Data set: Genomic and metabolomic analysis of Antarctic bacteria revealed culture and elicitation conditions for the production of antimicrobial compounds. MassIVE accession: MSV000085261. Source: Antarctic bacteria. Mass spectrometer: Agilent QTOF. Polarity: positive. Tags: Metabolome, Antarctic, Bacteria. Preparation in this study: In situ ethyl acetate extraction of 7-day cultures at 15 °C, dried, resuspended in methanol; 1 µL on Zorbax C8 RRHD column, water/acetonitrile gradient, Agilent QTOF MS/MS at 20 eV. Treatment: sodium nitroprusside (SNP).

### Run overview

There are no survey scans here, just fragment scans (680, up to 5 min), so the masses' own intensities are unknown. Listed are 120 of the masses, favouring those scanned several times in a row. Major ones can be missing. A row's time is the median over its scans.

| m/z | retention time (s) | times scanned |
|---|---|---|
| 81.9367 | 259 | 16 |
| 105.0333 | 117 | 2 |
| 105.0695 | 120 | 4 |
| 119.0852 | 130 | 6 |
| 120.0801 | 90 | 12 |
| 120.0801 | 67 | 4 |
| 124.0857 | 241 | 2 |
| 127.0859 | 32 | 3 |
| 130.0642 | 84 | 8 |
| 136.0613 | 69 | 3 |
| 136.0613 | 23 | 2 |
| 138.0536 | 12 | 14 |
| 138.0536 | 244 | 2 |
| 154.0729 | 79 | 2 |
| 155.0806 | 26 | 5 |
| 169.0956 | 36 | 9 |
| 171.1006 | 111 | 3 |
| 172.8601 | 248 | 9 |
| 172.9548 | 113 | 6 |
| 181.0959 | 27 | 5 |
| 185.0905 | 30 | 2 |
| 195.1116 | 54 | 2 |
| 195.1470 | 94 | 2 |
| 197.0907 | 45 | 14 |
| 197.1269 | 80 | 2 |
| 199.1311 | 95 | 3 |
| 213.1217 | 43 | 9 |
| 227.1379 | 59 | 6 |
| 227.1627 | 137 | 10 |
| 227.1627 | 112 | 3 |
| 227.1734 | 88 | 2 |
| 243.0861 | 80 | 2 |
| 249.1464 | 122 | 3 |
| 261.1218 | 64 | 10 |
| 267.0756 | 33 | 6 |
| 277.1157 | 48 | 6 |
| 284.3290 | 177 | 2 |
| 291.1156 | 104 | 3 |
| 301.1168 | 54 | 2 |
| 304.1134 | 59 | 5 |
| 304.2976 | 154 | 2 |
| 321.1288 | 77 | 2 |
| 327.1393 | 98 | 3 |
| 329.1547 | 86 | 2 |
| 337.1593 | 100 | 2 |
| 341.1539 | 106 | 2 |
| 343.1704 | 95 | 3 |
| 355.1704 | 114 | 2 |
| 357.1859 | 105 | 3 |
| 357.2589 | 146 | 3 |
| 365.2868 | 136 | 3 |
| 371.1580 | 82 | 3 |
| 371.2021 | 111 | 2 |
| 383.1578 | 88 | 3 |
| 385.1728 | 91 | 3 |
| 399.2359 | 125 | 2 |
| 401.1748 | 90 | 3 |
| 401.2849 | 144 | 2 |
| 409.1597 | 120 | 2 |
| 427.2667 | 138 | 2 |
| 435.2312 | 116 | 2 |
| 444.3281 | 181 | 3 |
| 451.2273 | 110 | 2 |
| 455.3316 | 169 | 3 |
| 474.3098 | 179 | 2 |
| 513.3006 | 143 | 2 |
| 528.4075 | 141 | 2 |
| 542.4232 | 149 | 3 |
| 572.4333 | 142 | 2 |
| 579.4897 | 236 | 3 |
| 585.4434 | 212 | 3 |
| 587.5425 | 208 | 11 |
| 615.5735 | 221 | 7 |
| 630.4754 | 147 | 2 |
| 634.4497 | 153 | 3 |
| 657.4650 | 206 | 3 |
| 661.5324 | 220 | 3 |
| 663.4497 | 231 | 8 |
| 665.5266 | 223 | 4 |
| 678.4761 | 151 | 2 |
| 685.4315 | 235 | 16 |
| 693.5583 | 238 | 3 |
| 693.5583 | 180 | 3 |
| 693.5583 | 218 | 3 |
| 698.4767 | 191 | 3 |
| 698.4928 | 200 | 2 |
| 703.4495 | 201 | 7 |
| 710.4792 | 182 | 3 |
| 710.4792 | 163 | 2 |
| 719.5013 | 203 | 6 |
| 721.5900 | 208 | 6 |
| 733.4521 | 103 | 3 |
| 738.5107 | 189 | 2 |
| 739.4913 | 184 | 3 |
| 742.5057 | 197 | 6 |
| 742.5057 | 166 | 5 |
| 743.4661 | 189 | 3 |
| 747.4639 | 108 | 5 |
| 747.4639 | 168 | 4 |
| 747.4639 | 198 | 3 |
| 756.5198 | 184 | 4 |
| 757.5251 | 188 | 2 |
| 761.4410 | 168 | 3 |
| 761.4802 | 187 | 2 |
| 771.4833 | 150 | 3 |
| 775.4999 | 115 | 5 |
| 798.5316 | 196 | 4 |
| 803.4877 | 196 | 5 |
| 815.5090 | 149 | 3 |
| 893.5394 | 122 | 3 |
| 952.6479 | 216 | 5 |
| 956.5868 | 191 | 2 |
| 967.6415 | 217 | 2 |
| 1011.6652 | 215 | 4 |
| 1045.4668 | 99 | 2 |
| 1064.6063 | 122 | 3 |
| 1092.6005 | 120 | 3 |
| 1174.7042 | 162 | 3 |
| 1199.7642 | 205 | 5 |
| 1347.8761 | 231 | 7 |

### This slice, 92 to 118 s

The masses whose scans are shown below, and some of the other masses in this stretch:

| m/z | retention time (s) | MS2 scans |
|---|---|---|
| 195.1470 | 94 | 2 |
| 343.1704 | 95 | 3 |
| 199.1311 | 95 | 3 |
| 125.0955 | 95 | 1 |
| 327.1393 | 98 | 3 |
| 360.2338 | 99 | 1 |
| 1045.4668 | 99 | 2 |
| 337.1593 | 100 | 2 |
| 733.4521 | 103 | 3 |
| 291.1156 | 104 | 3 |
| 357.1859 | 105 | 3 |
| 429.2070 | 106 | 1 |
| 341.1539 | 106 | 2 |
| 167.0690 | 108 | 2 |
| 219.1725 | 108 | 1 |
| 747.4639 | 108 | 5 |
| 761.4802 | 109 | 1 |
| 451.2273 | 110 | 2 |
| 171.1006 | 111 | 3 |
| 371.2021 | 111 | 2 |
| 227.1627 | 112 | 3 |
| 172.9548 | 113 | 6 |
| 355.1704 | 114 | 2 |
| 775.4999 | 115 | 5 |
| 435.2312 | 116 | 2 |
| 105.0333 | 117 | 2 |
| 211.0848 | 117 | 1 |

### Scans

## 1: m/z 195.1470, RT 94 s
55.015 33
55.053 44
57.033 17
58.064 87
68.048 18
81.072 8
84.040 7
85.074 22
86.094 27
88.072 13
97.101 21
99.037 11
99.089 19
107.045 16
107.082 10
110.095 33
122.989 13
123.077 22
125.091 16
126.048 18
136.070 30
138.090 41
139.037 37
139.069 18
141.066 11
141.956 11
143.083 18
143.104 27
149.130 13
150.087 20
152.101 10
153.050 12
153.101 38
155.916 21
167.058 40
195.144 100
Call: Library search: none. Candidate ion formulas, none certain: C11H19N2O+ 0.10. Losses from the precursor: C3H6 to 153.101. Fragments with one fitting formula: 97.101 C7H13+, 58.064 C3H8N+, 57.033 C3H5O+, 55.053 C4H7+.

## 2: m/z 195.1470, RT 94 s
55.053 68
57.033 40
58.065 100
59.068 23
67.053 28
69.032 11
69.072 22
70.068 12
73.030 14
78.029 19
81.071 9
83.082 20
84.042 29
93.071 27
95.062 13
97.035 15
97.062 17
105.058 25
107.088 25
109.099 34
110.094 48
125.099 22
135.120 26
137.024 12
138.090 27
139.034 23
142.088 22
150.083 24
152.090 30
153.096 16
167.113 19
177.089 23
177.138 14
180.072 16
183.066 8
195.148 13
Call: Composition C11H19N2O+; not identified further. This scan alone may not settle the call. Much of the strong signal is not assigned to this ion.

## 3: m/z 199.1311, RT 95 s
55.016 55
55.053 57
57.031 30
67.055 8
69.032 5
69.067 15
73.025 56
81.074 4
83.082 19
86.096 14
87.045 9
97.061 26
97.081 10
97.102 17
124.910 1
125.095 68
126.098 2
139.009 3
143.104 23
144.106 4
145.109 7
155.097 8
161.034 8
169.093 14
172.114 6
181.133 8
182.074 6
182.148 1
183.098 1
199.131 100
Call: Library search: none. Formula: undetermined. Fragments with one fitting formula: 55.053 C4H7+, 55.016 C3H3O+.

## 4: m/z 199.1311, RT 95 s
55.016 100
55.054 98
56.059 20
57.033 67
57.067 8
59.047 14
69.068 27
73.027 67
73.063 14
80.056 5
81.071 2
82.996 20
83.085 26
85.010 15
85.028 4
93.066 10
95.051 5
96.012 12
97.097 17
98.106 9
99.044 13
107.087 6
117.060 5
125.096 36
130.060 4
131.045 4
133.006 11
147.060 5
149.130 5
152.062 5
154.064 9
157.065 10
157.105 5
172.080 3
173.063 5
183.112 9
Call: Ion C11H19O3+, likely [M+H]+ of C11H18O3; structure open. This scan alone may not settle the call.
Annotated peaks: 125.096 C8H13O+; 107.087 C8H11+; 99.044 C5H7O2+; 85.028 C4H5O2+; 83.085 C6H11+; 73.063 C4H9O+; 73.027 C3H5O2+; 57.033 C3H5O+; 55.054 C4H7+

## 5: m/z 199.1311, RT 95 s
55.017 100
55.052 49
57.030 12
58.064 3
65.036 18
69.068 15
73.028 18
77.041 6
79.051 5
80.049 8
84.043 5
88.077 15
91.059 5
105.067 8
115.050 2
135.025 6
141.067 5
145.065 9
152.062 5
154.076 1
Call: Ion C11H19O3+, likely [M+H]+ of C11H18O3; structure open. This scan alone may not settle the call.
Annotated peaks: 73.028 C3H5O2+; 55.017 C3H3O+

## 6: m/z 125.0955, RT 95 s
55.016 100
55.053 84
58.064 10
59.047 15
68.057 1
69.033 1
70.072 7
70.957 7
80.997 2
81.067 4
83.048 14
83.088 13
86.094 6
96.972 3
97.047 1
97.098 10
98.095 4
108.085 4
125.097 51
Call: Composition C8H13O+; not identified further. This scan alone may not settle the call.
Annotated peaks: 125.097 C8H13O+ precursor; 83.048 C5H7O+; 55.053 C4H7+; 55.016 C3H3O+
Possible structures (probability): 23% gamma-Octanolactone, CCCCC1CCC(=O)O1 as [M+H-H2O]+; 6% CCCC1CCCC(=O)O1 as [M+H-H2O]+; 4% 2,6-Octadienal, CC=CCCC=CC=O as [M+H]+; 67% something else

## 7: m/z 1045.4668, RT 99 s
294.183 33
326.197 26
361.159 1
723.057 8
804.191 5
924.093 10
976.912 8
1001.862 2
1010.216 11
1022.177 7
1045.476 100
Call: Composition C46H77O26+; not identified further. This ion alone may not settle the call.

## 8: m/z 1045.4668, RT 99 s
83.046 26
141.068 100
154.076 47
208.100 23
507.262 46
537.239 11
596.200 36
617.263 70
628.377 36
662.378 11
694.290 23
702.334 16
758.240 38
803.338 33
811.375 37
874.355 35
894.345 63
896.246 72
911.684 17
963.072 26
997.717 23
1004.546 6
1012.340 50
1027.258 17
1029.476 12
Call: Ion C46H77O26+, likely [2M+H]+ of C23H38O13; structure open. This ion alone may not settle the call.
Annotated peaks: 811.375 C33H63O22+; 803.338 C30H59O24+; 617.263 C25H45O17+; 141.068 C11H9+

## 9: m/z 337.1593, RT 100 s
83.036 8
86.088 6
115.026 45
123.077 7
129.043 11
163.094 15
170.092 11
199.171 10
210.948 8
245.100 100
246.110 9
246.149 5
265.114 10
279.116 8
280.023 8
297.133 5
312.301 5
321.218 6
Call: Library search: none. Candidate ion formulas, none certain: C13H25N2O8+ 0.11.

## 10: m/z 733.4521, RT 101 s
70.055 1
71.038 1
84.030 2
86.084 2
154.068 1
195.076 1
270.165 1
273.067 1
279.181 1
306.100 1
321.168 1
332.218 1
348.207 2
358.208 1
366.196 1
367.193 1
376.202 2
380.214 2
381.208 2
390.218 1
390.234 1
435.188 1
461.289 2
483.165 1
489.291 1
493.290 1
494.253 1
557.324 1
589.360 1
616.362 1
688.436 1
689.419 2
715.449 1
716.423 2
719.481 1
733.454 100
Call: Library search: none. Candidate ion formulas, none certain: C42H61N4O7+ 0.14. Losses from the precursor: NH3 to 716.423, CH3NO to 688.436.

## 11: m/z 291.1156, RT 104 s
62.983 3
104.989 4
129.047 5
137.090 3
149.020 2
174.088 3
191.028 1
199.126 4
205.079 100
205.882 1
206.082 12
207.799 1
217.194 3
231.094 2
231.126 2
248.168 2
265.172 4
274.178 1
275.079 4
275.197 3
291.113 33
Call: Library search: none. Candidate ion formulas, none certain: C15H19N2O2S+ 0.42.

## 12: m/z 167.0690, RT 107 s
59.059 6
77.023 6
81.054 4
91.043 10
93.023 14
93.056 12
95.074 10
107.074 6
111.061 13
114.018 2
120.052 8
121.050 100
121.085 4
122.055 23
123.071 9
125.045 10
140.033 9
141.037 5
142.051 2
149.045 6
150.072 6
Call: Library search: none. Formula: undetermined. Fragments with one fitting formula: 77.023 C2H5O3+, 59.059 C2H7N2+.

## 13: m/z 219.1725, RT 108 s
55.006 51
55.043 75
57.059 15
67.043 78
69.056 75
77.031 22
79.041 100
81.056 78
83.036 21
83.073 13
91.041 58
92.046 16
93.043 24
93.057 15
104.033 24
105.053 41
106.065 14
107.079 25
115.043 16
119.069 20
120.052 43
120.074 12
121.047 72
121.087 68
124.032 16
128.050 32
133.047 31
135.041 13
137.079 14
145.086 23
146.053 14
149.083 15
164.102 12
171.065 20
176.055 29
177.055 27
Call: Composition C15H23O+; not identified further. This scan alone may not settle the call. Much of the strong signal is not assigned to this ion.

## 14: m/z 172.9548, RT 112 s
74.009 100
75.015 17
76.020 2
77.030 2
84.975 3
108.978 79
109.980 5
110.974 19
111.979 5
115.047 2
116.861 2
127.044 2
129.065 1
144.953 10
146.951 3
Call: Tentative composition C7H3Cl2O+. This scan alone may not settle the call. Much of the strong signal is not assigned to this ion.

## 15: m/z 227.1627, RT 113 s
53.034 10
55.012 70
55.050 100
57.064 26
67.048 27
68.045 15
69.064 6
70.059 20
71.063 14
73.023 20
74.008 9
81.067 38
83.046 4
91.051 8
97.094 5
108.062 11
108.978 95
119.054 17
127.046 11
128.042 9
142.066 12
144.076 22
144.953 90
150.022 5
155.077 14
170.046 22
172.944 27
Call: Composition C13H23O3+; not identified further. This scan alone may not settle the call. Much of the strong signal is not assigned to this ion.

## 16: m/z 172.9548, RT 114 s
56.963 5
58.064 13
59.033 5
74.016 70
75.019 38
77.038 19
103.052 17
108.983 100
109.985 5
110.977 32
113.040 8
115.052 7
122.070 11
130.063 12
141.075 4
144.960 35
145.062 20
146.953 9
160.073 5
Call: Tentative composition C7H3Cl2O+. Possibly formed in the source.
Annotated peaks: 144.960 C6H3Cl2+

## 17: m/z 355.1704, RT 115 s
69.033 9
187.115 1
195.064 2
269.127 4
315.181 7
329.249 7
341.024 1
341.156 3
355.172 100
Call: Ion C16H28NaO7+, likely [M+Na]+ of C16H28O7; structure open. This scan alone may not settle the call.
Annotated peaks: 355.172 C16H28NaO7+ precursor; 341.156 C15H26NaO7+; 315.181 C16H27O6+; 69.033 C4H5O+
Possible structures for C16H28O7 [M+Na]+ (probability): 11% CCCCCC(O)CC(=O)OC(C)CC(=O)OC(C)CC(=O)O (in silico); 89% something else

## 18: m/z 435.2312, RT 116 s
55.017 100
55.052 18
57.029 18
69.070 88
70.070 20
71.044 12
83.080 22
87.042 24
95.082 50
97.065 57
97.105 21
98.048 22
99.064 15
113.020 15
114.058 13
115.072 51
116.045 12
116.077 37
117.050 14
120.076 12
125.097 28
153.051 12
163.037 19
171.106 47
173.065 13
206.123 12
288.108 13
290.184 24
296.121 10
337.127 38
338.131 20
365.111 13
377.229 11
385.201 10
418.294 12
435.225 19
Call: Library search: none. Formula: undetermined. Fragments with one fitting formula: 69.070 C5H9+, 55.017 C3H3O+.

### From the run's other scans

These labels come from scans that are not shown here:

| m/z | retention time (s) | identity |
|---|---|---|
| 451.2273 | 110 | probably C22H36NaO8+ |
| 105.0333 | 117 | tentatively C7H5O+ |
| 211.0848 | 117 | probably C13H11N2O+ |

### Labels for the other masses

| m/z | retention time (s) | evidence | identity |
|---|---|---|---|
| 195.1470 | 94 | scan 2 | probably C11H19N2O+ (the spectrum may be mixed) |
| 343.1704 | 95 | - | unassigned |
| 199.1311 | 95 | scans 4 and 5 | probably C11H18O3 [M+H]+ |
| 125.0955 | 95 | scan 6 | probably C8H13O+ |
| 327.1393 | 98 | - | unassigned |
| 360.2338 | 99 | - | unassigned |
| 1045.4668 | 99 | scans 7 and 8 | probably C23H38O13 [2M+H]+ |
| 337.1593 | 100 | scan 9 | unassigned |
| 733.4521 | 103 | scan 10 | unassigned |
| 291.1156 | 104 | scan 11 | unassigned |
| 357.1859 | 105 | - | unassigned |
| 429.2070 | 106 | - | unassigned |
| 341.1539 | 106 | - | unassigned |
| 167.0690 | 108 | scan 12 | unassigned |
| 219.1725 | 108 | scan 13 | probably C15H23O+ (the spectrum may be mixed) |
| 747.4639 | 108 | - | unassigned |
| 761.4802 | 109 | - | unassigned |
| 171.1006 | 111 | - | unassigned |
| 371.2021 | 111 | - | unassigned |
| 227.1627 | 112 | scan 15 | probably C13H23O3+ (the spectrum may be mixed) |
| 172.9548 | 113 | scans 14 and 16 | tentatively C7H3Cl2O+ (the spectrum may be mixed) |
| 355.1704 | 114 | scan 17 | probably C16H28O7 [M+Na]+ |
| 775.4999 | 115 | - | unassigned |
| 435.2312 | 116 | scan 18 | unassigned |